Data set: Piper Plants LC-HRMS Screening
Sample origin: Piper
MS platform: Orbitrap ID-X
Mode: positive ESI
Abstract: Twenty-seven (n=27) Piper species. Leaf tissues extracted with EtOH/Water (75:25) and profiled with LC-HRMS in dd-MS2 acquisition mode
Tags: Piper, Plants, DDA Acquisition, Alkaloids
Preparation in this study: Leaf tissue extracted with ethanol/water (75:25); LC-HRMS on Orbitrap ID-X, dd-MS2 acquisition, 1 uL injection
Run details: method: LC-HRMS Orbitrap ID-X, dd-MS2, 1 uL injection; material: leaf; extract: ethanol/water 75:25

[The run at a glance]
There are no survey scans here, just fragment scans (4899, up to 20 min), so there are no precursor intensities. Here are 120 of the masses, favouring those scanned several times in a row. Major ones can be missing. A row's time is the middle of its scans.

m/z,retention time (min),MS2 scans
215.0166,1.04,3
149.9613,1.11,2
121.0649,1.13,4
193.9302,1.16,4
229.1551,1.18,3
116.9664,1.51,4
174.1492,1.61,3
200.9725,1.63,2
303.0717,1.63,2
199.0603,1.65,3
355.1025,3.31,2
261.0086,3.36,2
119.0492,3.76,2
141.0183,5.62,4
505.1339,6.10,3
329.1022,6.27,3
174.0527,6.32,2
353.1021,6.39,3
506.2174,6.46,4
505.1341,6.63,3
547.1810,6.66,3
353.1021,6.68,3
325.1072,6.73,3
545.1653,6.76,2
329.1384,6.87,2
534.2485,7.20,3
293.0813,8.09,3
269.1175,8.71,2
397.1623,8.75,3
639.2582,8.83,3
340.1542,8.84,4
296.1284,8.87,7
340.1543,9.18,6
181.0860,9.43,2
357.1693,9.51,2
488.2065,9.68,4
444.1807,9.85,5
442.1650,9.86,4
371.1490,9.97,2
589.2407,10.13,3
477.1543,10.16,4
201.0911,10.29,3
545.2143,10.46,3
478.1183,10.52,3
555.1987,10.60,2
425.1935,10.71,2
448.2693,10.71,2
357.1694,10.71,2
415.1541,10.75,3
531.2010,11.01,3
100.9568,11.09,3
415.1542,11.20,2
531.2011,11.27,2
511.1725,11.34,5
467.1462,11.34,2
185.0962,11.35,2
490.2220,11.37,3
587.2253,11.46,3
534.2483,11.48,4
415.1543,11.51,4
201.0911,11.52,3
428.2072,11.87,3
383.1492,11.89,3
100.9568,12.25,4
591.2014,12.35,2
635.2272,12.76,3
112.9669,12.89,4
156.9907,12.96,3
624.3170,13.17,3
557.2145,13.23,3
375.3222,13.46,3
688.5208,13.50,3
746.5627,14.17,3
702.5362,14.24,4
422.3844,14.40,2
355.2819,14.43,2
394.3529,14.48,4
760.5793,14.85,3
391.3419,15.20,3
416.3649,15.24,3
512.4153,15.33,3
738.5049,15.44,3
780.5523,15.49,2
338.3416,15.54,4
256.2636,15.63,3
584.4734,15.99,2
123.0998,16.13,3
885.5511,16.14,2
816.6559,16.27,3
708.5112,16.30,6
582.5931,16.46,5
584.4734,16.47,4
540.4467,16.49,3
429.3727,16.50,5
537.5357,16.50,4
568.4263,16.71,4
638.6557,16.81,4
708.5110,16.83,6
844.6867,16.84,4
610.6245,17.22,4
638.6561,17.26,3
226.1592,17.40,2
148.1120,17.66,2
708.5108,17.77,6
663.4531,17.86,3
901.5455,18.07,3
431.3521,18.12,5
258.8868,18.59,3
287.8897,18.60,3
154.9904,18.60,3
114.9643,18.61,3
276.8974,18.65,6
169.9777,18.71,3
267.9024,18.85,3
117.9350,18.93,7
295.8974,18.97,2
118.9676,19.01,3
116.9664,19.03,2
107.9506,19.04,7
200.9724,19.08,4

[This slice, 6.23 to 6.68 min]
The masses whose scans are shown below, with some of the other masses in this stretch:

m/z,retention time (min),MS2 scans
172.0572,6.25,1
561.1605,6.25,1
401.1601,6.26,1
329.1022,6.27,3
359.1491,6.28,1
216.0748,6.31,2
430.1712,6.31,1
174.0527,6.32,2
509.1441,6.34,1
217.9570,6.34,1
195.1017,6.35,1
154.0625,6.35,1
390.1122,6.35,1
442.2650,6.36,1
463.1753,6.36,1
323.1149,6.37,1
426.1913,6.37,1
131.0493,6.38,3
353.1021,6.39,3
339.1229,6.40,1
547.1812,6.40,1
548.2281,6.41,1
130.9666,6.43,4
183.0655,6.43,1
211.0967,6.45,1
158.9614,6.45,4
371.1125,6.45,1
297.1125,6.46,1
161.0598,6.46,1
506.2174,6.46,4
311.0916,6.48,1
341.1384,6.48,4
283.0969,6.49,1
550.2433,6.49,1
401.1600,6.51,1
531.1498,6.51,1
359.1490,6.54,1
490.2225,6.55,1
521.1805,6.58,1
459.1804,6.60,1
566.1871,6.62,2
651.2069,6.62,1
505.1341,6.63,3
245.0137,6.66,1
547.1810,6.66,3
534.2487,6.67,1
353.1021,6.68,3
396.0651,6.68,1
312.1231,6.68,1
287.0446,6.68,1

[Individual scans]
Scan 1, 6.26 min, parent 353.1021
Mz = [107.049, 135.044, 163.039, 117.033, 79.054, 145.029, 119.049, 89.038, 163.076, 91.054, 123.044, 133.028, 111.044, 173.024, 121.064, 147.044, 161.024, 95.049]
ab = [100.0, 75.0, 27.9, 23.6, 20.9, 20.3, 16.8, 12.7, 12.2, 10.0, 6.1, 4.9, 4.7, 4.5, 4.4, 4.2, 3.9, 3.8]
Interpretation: Ion C20H17O6+, likely [M+H]+ of C20H16O6; structure open.
Peaks: 79.054 = C6H7+; 89.038 = C7H5+; 91.054 = C7H7+; 107.049 = C7H7O+; 111.044 = C6H7O2+; 117.033 = C8H5O+; 119.049 = C8H7O+; 121.064 = C8H9O+; 123.044 = C7H7O2+; 133.028 = C8H5O2+; 135.044 = C8H7O2+; 145.029 = C9H5O2+; 147.044 = C9H7O2+; 163.039 = C9H7O3+; 163.076 = C10H11O2+

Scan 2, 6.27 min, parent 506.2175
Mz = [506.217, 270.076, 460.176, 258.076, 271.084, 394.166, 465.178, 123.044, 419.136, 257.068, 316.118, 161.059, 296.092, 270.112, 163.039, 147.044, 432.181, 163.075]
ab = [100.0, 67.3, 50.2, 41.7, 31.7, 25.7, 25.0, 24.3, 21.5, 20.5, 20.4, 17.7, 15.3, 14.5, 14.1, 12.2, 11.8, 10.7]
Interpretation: Ion C29H32NO7+, likely [M+H]+ of C29H31NO7; structure open.
Peaks: 123.044 = C7H7O2+; 147.044 = C9H7O2+; 161.059 = C10H9O2+; 163.039 = C9H7O3+; 163.075 = C10H11O2+; 257.068 = C14H11NO4+•; 258.076 = C14H12NO4+; 270.076 = C15H12NO4+; 270.112 = C16H16NO3+; 271.084 = C15H13NO4+•; 316.118 = C17H18NO5+; 394.166 = C23H24NO5+; 419.136 = C24H21NO6+•; 432.181 = C26H26NO5+ loss of C3H6O2; 460.176 = C27H26NO6+ loss of C2H6O; 465.178 = C26H27NO7+•; 506.217 = C29H32NO7+ precursor

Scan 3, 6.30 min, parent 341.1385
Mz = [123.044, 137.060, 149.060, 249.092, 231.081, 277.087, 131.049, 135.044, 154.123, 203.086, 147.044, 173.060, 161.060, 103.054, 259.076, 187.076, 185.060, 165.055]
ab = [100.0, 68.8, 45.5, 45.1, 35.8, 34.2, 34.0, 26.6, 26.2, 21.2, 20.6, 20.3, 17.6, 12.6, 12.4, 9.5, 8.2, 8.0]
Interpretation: Ion formula C20H21O5+; adduct and structure open.
Peaks: 103.054 = C8H7+; 123.044 = C7H7O2+; 131.049 = C9H7O+; 135.044 = C8H7O2+; 137.060 = C8H9O2+; 147.044 = C9H7O2+; 149.060 = C9H9O2+; 161.060 = C10H9O2+; 165.055 = C9H9O3+; 173.060 = C11H9O2+; 185.060 = C12H9O2+; 187.076 = C12H11O2+; 203.086 = C16H11+; 249.092 = C17H13O2+ loss of C3H8O3

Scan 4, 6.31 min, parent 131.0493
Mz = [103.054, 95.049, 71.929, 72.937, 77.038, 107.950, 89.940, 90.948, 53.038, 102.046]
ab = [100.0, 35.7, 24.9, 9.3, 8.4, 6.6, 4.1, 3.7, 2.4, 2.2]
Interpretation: Ion formula C9H7O+; adduct and structure open. Possibly formed in the source.
Peaks: 77.038 = C6H5+ loss of C3H2O; 103.054 = C8H7+ loss of CO

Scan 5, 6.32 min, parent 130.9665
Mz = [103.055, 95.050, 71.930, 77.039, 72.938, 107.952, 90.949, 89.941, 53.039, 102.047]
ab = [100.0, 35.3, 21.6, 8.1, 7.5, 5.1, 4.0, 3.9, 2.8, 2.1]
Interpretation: Reads as inorganic or metal-containing ion. A better scan would help confirm this.

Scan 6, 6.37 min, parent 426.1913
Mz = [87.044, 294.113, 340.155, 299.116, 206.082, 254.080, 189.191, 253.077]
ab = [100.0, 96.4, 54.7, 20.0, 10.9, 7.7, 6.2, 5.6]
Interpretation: Best ion formula, uncertain: C24H28NO6+.
Peaks: 87.044 = C4H7O2+; 254.080 = C15H12NO3+; 340.155 = C20H22NO4+ loss of C4H6O2

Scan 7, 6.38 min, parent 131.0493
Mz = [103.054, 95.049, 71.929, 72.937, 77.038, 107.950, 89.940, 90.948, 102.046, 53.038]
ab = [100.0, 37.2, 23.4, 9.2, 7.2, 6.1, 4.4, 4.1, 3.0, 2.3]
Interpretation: Ion formula C9H7O+; adduct and structure open. Possibly formed in the source.
Peaks: 77.038 = C6H5+ loss of C3H2O; 103.054 = C8H7+ loss of CO

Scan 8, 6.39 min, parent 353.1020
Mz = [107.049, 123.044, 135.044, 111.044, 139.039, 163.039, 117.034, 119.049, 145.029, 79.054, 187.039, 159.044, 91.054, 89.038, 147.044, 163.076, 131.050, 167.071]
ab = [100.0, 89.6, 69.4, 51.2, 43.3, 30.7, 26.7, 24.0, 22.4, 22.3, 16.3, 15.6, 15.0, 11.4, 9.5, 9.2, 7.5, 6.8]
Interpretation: Ion C20H17O6+, likely [M+H]+ of C20H16O6; structure open.
Peaks: 79.054 = C6H7+; 89.038 = C7H5+; 91.054 = C7H7+; 107.049 = C7H7O+; 111.044 = C6H7O2+; 117.034 = C8H5O+; 119.049 = C8H7O+; 123.044 = C7H7O2+; 131.050 = C9H7O+; 135.044 = C8H7O2+; 139.039 = C7H7O3+; 145.029 = C9H5O2+; 147.044 = C9H7O2+; 159.044 = C10H7O2+; 163.039 = C9H7O3+; 163.076 = C10H11O2+; 167.071 = C9H11O3+; 187.039 = C11H7O3+

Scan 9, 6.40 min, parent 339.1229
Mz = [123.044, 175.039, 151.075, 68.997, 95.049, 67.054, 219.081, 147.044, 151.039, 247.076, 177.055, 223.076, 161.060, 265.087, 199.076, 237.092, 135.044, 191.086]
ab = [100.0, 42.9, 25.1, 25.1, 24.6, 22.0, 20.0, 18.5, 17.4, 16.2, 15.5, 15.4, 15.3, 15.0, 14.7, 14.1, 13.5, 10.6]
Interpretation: Ion C20H19O5+, likely [M+H]+ of C20H18O5; structure open.
Peaks: 67.054 = C5H7+; 68.997 = C3HO2+; 95.049 = C6H7O+; 123.044 = C7H7O2+; 135.044 = C8H7O2+; 147.044 = C9H7O2+; 151.039 = C8H7O3+; 151.075 = C9H11O2+; 161.060 = C10H9O2+; 175.039 = C10H7O3+; 177.055 = C10H9O3+; 191.086 = C15H11+; 199.076 = C13H11O2+; 219.081 = C16H11O+; 223.076 = C15H11O2+; 237.092 = C16H13O2+; 265.087 = C17H13O3+ loss of C3H6O2

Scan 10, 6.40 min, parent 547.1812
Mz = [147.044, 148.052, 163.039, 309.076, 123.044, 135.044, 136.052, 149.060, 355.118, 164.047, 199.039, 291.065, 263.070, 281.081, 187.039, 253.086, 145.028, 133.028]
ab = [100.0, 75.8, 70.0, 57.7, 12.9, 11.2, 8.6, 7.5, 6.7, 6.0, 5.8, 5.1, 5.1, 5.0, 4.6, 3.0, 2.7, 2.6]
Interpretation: Ion formula C27H31O12+; adduct and structure open.
Peaks: 123.044 = C7H7O2+; 135.044 = C8H7O2+; 147.044 = C9H7O2+; 148.052 = C9H8O2+•; 149.060 = C9H9O2+; 163.039 = C9H7O3+; 187.039 = C11H7O3+; 199.039 = C12H7O3+; 263.070 = C17H11O3+; 281.081 = C17H13O4+; 291.065 = C18H11O4+; 309.076 = C18H13O5+; 355.118 = C20H19O6+

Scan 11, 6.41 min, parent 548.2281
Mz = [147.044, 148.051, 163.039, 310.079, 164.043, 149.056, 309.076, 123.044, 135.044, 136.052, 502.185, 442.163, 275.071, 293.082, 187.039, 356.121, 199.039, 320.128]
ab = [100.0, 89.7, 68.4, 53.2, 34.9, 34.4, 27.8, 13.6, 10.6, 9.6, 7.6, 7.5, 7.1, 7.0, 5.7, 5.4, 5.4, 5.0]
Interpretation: Fragments with one fitting formula: 123.044 C7H7O2+. Formula candidates: C23H38N3O10S+, score 0.11. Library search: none.

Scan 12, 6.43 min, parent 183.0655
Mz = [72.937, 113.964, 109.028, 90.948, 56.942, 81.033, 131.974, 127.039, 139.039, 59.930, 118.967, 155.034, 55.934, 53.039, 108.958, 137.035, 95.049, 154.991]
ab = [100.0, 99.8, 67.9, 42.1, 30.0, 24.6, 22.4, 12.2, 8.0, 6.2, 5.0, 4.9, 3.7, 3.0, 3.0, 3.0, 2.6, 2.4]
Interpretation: Ion C9H11O4+, likely [M+H]+ of C9H10O4; structure open. Much of the strong signal is not assigned to this ion.

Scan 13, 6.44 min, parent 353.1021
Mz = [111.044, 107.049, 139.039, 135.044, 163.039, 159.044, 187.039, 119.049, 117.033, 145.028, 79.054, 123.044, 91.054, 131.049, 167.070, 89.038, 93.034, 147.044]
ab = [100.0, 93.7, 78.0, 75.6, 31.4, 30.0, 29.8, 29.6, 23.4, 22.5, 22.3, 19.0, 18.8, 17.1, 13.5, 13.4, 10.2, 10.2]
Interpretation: Ion formula C20H17O6+; adduct and structure open.
Peaks: 79.054 = C6H7+; 89.038 = C7H5+; 91.054 = C7H7+; 93.034 = C6H5O+; 107.049 = C7H7O+; 111.044 = C6H7O2+; 117.033 = C8H5O+; 119.049 = C8H7O+; 123.044 = C7H7O2+; 131.049 = C9H7O+; 135.044 = C8H7O2+; 139.039 = C7H7O3+; 145.028 = C9H5O2+; 147.044 = C9H7O2+; 159.044 = C10H7O2+; 163.039 = C9H7O3+; 167.070 = C9H11O3+; 187.039 = C11H7O3+

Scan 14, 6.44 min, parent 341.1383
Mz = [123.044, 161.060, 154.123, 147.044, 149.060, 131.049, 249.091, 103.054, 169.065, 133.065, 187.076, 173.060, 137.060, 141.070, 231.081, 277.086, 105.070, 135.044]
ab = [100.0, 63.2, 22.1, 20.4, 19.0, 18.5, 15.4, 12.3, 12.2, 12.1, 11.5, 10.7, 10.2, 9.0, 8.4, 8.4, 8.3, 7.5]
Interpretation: Ion formula C20H21O5+; adduct and structure open.
Peaks: 103.054 = C8H7+; 105.070 = C8H9+; 123.044 = C7H7O2+; 131.049 = C9H7O+; 133.065 = C9H9O+; 135.044 = C8H7O2+; 137.060 = C8H9O2+; 141.070 = C11H9+; 147.044 = C9H7O2+; 149.060 = C9H9O2+; 161.060 = C10H9O2+; 169.065 = C12H9O+; 173.060 = C11H9O2+; 187.076 = C12H11O2+; 231.081 = C17H11O+; 249.091 = C17H13O2+ loss of C3H8O3; 277.086 = C18H13O3+

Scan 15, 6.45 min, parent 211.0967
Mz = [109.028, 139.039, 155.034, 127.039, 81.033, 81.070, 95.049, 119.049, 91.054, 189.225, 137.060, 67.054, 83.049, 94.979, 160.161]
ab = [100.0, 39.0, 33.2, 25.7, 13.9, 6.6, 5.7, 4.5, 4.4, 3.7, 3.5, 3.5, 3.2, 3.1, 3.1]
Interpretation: Ion C11H15O4+, likely [M+H]+ of C11H14O4; structure open.
Peaks: 81.033 = C5H5O+; 81.070 = C6H9+; 91.054 = C7H7+; 95.049 = C6H7O+; 109.028 = C6H5O2+; 119.049 = C8H7O+ loss of C3H8O3; 127.039 = C6H7O3+ loss of C5H8O; 139.039 = C7H7O3+ loss of C4H8O; 155.034 = C7H7O4+ loss of C4H8

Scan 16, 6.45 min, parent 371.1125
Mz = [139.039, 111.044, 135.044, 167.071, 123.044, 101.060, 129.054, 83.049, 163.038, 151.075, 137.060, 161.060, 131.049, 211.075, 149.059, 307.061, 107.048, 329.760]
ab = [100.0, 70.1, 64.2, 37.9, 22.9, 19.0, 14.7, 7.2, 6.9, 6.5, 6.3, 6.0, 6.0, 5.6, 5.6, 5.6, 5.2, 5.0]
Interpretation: Best ion formula, uncertain: C20H19O7+.
Peaks: 83.049 = C5H7O+; 101.060 = C5H9O2+; 107.048 = C7H7O+; 111.044 = C6H7O2+; 123.044 = C7H7O2+; 129.054 = C6H9O3+; 131.049 = C9H7O+; 135.044 = C8H7O2+; 137.060 = C8H9O2+; 139.039 = C7H7O3+; 149.059 = C9H9O2+; 151.075 = C9H11O2+; 161.060 = C10H9O2+; 163.038 = C9H7O3+; 167.071 = C9H11O3+; 211.075 = C14H11O2+

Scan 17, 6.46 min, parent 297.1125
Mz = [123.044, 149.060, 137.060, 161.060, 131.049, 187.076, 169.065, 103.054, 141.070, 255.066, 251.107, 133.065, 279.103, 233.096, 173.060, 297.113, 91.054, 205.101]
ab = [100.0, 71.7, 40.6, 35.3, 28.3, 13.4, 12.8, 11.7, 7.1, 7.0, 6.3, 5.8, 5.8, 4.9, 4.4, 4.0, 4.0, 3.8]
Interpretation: Ion formula C18H17O4+; adduct and structure open.
Peaks: 103.054 = C8H7+; 123.044 = C7H7O2+; 131.049 = C9H7O+; 133.065 = C9H9O+; 137.060 = C8H9O2+; 141.070 = C11H9+; 149.060 = C9H9O2+; 161.060 = C10H9O2+; 169.065 = C12H9O+; 173.060 = C11H9O2+; 187.076 = C12H11O2+; 233.096 = C17H13O+ loss of CH2O2 + H2O; 251.107 = C17H15O2+ loss of CH2O2; 255.066 = C15H11O4+ loss of C3H6; 297.113 = C18H17O4+ precursor

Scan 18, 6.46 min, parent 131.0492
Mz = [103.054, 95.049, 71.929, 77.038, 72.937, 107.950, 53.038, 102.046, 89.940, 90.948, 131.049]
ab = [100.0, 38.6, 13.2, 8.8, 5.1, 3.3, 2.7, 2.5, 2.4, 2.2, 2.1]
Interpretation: Ion formula C9H7O+; adduct and structure open. Possibly formed in the source.
Peaks: 77.038 = C6H5+ loss of C3H2O; 103.054 = C8H7+ loss of CO; 131.049 = C9H7O+ precursor

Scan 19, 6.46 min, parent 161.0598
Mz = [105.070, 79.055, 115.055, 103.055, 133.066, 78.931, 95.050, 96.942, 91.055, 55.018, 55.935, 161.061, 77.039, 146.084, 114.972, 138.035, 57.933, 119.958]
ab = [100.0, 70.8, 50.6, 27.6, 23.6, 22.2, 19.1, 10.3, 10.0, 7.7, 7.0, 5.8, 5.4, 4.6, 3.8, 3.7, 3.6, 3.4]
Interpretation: Ion formula C10H9O2+; adduct and structure open.
Peaks: 55.018 = C3H3O+; 77.039 = C6H5+ loss of C4H4O2; 79.055 = C6H7+ loss of C4H2O2; 91.055 = C7H7+ loss of C3H2O2; 95.050 = C6H7O+ loss of C4H2O; 103.055 = C8H7+ loss of C2H2O2; 105.070 = C8H9+ loss of C2O2; 115.055 = C9H7+ loss of CH2O2; 133.066 = C9H9O+ loss of CO; 161.061 = C10H9O2+ precursor

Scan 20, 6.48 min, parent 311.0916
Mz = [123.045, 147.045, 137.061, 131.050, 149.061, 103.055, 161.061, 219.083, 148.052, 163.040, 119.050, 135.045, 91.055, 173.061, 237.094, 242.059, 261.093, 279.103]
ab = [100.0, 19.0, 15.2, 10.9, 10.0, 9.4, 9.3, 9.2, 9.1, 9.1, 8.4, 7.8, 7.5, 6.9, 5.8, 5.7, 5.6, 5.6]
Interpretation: Ion formula C18H15O5+; adduct and structure open. A better scan would help confirm this.
Peaks: 91.055 = C7H7+; 103.055 = C8H7+; 119.050 = C8H7O+; 123.045 = C7H7O2+; 131.050 = C9H7O+

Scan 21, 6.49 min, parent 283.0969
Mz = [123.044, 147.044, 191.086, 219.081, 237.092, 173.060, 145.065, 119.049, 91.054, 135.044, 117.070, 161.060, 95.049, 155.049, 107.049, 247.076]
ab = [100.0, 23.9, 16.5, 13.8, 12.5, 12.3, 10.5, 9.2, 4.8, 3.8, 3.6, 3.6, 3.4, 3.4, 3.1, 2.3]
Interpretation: Ion formula C17H15O4+; adduct and structure open.
Peaks: 91.054 = C7H7+; 119.049 = C8H7O+; 123.044 = C7H7O2+; 145.065 = C10H9O+; 147.044 = C9H7O2+; 173.060 = C11H9O2+; 191.086 = C15H11+ loss of C2H4O4; 219.081 = C16H11O+ loss of CH2O2 + H2O; 237.092 = C16H13O2+ loss of CH2O2

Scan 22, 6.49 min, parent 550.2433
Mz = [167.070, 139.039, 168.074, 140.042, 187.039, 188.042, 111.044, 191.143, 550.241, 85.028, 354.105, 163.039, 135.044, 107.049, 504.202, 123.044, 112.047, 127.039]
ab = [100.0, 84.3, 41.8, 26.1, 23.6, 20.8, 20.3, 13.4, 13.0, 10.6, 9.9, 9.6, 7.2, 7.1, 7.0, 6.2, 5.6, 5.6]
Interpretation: Fragments with one fitting formula: 167.070 C9H11O3+, 139.039 C7H7O3+, 127.039 C6H7O3+, 123.044 C7H7O2+, 111.044 C6H7O2+, 107.049 C7H7O+, 85.028 C4H5O2+. No formula scored well. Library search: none.

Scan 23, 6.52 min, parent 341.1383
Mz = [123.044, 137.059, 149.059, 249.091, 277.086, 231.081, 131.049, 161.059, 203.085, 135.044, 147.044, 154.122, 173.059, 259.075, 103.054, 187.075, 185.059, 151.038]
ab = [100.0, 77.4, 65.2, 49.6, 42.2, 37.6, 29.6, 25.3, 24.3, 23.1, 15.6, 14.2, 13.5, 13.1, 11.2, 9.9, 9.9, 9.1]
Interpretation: Ion formula C20H21O5+; adduct and structure open.
Peaks: 103.054 = C8H7+; 123.044 = C7H7O2+; 131.049 = C9H7O+; 135.044 = C8H7O2+; 137.059 = C8H9O2+; 147.044 = C9H7O2+; 149.059 = C9H9O2+; 151.038 = C8H7O3+; 161.059 = C10H9O2+; 173.059 = C11H9O2+; 185.059 = C12H9O2+; 187.075 = C12H11O2+; 203.085 = C16H11+; 231.081 = C17H11O+; 249.091 = C17H13O2+ loss of C3H8O3; 259.075 = C18H11O2+; 277.086 = C18H13O3+

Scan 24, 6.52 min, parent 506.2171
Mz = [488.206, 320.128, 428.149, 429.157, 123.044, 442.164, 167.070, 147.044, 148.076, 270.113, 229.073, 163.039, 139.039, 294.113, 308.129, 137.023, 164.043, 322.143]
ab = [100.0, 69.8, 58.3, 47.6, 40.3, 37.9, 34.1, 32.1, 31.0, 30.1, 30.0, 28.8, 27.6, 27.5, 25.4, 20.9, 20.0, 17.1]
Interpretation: Neutral losses: H2O to 488.206. Formula candidates: C29H32NO7+, score 0.81; C21H36N3O9S+, score 0.16. Assuming C29H32NO7+: fragments: 488.206 C29H30NO6+, 442.164 C27H24NO5+, 428.149 C26H22NO5+, 322.143 C20H20NO3+, 320.128 C20H18NO3+, 308.129 C19H18NO3+, 294.113 C18H16NO3+, 270.113 C16H16NO3+, 167.070 C9H11O3+, 163.039 C9H7O3+, 148.076 C9H10NO+, 147.044 C9H7O2+, 139.039 C7H7O3+, 137.023 C7H5O3+, 123.044 C7H7O2+. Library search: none.

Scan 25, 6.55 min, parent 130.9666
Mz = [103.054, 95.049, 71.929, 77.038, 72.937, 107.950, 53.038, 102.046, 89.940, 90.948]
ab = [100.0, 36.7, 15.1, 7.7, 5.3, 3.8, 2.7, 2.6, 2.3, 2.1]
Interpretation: Reads as inorganic or metal-containing ion. A better scan would help confirm this.

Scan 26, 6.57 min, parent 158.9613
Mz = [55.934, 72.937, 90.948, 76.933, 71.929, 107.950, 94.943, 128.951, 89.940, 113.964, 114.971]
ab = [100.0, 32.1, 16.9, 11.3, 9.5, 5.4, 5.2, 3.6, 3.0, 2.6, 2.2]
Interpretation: Reads as salt cluster ion.

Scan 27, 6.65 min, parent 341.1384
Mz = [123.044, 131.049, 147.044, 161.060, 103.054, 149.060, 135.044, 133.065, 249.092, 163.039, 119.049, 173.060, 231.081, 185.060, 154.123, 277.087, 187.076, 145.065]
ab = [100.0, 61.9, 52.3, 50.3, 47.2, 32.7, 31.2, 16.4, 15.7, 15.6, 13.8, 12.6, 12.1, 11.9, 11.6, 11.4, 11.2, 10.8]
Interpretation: Ion formula C20H21O5+; adduct and structure open.
Peaks: 103.054 = C8H7+; 119.049 = C8H7O+; 123.044 = C7H7O2+; 131.049 = C9H7O+; 133.065 = C9H9O+; 135.044 = C8H7O2+; 145.065 = C10H9O+; 147.044 = C9H7O2+; 149.060 = C9H9O2+; 161.060 = C10H9O2+; 163.039 = C9H7O3+; 173.060 = C11H9O2+; 185.060 = C12H9O2+; 187.076 = C12H11O2+; 231.081 = C17H11O+

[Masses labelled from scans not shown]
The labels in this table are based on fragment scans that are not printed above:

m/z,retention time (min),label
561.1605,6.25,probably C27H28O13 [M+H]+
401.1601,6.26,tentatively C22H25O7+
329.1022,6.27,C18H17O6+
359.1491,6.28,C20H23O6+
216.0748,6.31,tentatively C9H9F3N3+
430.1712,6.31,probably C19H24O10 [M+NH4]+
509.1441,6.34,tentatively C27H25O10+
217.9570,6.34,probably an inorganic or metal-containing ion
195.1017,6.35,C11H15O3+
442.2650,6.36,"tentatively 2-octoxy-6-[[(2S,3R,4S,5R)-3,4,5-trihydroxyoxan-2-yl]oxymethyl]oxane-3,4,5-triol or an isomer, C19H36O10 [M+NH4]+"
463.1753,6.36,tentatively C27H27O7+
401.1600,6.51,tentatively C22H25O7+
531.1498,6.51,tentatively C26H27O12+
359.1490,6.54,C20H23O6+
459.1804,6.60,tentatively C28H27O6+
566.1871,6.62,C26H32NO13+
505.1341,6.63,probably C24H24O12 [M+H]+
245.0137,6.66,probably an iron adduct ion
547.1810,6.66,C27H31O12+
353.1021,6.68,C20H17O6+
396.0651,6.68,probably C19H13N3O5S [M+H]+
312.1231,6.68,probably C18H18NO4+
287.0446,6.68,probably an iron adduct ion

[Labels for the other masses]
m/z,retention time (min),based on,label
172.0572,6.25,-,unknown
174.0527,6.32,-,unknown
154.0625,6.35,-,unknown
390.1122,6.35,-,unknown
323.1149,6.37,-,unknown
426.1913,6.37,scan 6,tentatively C24H28NO6+
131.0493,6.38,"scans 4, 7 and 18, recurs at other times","C9H7O+ (perhaps background, or a peak's tail)"
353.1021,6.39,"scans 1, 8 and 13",probably C20H16O6 [M+H]+
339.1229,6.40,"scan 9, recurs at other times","probably C20H18O5 [M+H]+ (perhaps background, or a peak's tail)"
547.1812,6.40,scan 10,C27H31O12+
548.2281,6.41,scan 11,unknown
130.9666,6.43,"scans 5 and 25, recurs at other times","probably an inorganic or metal-containing ion (perhaps background, or a peak's tail)"
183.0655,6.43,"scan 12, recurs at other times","probably C9H10O4 [M+H]+ (the spectrum may be mixed) (perhaps background, or a peak's tail)"
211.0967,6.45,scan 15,probably C11H14O4 [M+H]+
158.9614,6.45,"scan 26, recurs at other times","probably a salt cluster ion (perhaps background, or a peak's tail)"
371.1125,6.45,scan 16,tentatively C20H19O7+
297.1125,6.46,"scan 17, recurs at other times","C18H17O4+ (perhaps background, or a peak's tail)"
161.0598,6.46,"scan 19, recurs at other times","C10H9O2+ (perhaps background, or a peak's tail)"
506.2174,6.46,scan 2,probably C29H31NO7 [M+H]+
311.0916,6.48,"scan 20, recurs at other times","probably C18H15O5+ (perhaps background, or a peak's tail)"
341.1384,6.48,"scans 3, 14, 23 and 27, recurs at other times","C20H21O5+ (perhaps background, or a peak's tail)"
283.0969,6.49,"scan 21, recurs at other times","C17H15O4+ (perhaps background, or a peak's tail)"
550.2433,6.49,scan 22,unknown
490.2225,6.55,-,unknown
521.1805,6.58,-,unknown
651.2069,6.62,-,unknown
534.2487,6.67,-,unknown